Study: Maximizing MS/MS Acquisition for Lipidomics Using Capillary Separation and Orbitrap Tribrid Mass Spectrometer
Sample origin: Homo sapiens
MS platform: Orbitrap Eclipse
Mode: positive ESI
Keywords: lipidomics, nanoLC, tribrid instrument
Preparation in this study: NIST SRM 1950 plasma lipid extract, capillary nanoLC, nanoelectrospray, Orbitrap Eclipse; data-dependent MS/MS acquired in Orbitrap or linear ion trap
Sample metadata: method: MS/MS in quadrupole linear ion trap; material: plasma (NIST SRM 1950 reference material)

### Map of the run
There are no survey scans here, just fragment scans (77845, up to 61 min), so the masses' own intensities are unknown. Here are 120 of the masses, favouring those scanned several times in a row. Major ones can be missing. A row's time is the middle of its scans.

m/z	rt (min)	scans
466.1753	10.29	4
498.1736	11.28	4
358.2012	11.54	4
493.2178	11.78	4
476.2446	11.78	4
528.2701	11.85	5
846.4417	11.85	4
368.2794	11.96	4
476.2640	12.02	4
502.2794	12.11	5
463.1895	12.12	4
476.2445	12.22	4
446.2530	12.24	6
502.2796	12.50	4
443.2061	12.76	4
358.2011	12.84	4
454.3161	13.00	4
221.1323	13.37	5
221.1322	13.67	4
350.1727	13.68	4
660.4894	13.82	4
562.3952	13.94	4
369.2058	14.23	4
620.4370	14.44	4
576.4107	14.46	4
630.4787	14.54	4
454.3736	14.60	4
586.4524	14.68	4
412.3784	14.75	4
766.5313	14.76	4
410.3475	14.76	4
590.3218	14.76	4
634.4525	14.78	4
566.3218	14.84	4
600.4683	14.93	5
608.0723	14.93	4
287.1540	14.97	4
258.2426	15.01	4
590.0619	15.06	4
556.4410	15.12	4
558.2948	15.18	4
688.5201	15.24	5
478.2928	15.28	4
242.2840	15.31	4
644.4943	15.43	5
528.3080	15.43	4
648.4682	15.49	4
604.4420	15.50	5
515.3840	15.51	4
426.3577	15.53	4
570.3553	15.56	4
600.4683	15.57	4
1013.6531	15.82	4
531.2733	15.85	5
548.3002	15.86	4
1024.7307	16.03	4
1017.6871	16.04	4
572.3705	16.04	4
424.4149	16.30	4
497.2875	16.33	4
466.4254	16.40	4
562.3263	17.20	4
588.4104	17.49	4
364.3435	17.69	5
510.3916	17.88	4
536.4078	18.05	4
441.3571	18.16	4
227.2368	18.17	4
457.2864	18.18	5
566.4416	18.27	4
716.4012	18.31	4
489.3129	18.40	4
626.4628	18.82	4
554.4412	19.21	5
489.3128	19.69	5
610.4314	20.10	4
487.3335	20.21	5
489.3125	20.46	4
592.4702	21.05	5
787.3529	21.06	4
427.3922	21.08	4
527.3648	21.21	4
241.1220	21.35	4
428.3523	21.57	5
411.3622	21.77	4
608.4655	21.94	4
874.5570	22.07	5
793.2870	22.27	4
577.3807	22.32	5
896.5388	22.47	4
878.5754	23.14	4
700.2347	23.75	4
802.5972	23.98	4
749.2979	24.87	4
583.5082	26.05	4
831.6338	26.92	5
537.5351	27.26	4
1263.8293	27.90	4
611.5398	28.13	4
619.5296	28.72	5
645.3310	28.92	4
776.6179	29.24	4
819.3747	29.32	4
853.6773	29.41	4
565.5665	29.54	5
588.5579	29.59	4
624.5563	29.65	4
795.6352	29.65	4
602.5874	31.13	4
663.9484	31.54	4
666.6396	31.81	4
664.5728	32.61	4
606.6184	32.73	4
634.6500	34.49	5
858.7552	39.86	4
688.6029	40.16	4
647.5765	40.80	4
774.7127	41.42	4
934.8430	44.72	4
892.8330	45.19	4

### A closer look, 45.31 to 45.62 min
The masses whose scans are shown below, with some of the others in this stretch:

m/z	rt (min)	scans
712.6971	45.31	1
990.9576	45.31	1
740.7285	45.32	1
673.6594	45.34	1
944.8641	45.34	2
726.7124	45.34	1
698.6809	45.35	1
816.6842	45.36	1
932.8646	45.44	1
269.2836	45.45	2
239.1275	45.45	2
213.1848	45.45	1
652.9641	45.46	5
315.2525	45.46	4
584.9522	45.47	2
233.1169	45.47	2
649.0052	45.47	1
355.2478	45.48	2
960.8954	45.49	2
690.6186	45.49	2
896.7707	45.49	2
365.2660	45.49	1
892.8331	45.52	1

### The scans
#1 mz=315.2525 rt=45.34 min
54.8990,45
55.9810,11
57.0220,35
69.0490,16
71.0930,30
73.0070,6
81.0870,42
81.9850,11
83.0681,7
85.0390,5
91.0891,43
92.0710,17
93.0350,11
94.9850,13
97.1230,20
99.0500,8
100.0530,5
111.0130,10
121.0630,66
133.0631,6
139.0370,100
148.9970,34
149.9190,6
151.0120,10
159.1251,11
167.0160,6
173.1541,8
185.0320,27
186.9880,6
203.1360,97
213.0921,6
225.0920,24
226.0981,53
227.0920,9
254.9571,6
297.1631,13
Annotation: Tentative composition C18H35O4+. A better scan would help confirm this. Much of the strong signal is not assigned to this ion.

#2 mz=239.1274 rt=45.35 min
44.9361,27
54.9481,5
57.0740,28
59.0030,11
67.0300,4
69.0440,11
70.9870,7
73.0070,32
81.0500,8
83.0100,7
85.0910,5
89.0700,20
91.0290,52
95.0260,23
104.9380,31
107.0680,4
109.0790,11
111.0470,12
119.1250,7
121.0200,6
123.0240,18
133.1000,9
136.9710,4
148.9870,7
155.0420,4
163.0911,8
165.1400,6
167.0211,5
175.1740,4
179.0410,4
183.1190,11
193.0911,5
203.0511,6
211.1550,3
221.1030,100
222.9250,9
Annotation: Unknown.

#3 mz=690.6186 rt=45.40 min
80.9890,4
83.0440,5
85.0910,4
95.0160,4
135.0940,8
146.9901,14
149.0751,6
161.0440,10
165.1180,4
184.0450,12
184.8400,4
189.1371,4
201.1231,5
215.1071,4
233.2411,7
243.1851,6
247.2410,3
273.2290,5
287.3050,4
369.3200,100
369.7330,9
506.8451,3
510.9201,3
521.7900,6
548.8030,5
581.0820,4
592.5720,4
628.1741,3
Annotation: Tentative composition C47H80NO2+. A better scan would help confirm this. Much of the strong signal is not assigned to this ion.

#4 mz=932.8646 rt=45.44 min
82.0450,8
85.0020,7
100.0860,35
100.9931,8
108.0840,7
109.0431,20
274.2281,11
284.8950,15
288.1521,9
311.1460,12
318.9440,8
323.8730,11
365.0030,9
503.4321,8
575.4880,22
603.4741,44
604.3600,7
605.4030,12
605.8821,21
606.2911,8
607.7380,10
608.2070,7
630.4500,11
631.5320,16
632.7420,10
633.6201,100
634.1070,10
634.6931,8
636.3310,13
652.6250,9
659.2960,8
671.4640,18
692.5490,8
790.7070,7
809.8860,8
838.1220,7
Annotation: Tentative composition C59H114NO6+. Much of the strong signal is not assigned to this ion.

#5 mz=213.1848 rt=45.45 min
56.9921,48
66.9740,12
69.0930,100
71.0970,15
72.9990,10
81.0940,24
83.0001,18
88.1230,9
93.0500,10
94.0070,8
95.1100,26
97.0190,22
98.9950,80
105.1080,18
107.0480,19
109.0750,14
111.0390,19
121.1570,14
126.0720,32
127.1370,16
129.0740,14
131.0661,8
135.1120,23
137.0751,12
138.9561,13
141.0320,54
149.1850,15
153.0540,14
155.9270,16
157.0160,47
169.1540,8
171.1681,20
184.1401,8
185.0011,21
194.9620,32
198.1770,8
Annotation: Not annotated.

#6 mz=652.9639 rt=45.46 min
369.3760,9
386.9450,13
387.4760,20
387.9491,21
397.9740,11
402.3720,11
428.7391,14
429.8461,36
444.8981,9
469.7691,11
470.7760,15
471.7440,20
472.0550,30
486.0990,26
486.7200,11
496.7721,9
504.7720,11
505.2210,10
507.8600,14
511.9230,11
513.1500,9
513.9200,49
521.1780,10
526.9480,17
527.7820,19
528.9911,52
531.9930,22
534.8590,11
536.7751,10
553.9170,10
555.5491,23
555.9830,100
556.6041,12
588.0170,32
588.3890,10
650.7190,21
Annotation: Reads as inorganic or metal-containing ion.

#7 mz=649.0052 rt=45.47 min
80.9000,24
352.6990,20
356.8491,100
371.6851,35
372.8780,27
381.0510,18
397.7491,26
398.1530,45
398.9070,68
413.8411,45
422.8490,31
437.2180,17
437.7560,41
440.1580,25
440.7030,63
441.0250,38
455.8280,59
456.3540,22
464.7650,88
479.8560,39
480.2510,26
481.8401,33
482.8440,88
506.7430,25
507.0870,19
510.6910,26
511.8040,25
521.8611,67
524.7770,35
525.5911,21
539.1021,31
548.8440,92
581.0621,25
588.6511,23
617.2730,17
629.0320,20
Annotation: Reads as inorganic or metal-containing ion.

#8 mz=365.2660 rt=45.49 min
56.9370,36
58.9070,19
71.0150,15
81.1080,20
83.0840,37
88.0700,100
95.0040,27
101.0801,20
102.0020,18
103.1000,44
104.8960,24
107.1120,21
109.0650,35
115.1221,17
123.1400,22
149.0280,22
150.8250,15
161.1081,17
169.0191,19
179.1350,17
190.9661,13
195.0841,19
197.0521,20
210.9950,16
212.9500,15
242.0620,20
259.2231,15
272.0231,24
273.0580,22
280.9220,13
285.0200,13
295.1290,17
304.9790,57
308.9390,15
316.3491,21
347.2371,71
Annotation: Unassigned.

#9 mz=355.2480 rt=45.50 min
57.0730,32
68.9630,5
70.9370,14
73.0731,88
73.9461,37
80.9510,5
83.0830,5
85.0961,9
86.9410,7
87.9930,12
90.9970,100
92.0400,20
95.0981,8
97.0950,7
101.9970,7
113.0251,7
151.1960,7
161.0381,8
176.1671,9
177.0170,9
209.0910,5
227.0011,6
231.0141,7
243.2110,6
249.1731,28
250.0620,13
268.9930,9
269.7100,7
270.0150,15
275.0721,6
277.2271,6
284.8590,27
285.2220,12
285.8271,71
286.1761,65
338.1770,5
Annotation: Reads as siloxane background ion. A better scan would help confirm this.

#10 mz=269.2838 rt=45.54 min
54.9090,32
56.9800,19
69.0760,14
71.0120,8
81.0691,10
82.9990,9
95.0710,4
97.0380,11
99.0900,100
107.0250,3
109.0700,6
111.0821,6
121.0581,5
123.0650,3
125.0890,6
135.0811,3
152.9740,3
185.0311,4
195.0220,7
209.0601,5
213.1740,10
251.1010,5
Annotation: Unassigned.

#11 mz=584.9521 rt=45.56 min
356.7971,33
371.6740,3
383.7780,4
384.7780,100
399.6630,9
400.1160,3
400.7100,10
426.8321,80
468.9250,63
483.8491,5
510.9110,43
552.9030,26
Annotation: Reads as inorganic or metal-containing ion.

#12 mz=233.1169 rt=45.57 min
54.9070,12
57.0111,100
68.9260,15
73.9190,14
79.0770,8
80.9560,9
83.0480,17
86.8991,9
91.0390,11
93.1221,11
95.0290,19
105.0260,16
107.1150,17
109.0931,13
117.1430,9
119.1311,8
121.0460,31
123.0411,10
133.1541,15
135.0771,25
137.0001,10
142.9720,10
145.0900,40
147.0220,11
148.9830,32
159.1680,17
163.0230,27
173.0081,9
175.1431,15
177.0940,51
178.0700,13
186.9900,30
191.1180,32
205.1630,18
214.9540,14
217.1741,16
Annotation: Unassigned.

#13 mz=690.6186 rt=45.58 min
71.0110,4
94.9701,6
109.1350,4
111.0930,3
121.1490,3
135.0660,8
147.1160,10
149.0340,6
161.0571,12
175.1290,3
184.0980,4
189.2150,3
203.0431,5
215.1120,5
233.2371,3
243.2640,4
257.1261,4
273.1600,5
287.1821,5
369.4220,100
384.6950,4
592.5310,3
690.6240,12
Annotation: Unassigned.

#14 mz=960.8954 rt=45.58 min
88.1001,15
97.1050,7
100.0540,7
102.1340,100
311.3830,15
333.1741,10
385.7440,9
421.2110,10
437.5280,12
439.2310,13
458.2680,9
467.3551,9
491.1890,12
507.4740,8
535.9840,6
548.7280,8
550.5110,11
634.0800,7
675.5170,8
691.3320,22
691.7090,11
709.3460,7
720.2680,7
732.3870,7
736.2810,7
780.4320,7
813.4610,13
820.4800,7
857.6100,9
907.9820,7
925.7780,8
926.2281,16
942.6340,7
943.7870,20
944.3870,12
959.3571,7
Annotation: Tentative composition C61H118NO6+. Much of the strong signal is not assigned to this ion.

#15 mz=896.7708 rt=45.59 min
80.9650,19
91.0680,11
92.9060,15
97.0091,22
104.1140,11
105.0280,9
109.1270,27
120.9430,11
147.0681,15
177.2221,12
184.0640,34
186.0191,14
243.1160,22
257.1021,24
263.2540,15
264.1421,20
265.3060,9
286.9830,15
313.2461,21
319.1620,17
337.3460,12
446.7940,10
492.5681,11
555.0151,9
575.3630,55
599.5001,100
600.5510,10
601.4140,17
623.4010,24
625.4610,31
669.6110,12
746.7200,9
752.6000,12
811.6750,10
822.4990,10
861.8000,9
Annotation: triacylglycerol; TG 54:6; C57H98O6; [M+NH4]+.
Annotated peaks:
  147.0681 = C9H9NO+•
  243.1160 = C19H15+
  257.1021 = C12H17O6+
  337.3460 = C23H45O+
  599.5001 = C39H67O4+

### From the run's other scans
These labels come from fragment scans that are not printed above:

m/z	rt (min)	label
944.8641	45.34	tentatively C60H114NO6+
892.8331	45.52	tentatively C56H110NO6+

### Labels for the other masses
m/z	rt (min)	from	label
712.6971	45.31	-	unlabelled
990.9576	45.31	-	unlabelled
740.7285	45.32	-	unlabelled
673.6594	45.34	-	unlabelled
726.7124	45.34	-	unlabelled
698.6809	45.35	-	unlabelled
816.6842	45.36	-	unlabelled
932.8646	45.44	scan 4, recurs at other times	tentatively C59H114NO6+ (the spectrum may be mixed) (perhaps background, or a peak's tail)
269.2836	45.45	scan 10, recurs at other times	unlabelled (perhaps background, or a peak's tail)
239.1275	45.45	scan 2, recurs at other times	unlabelled (perhaps background, or a peak's tail)
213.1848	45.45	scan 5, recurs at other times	unlabelled (perhaps background, or a peak's tail)
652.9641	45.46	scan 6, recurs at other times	probably an inorganic or metal-containing ion (perhaps background, or a peak's tail)
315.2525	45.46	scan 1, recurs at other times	tentatively C18H35O4+ (the spectrum may be mixed) (perhaps background, or a peak's tail)
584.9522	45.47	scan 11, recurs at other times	probably an inorganic or metal-containing ion (perhaps background, or a peak's tail)
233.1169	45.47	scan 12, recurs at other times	unlabelled (perhaps background, or a peak's tail)
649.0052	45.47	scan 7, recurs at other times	probably an inorganic or metal-containing ion (perhaps background, or a peak's tail)
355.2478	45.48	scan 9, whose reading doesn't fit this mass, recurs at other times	unlabelled (perhaps background, or a peak's tail)
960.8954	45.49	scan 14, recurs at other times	tentatively C61H118NO6+ (the spectrum may be mixed) (perhaps background, or a peak's tail)
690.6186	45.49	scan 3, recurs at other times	tentatively C47H80NO2+ (the spectrum may be mixed) (perhaps background, or a peak's tail)
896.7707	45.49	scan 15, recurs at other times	TG 54:6, C57H98O6 [M+NH4]+ (perhaps background, or a peak's tail)
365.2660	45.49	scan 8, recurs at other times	unlabelled (perhaps background, or a peak's tail)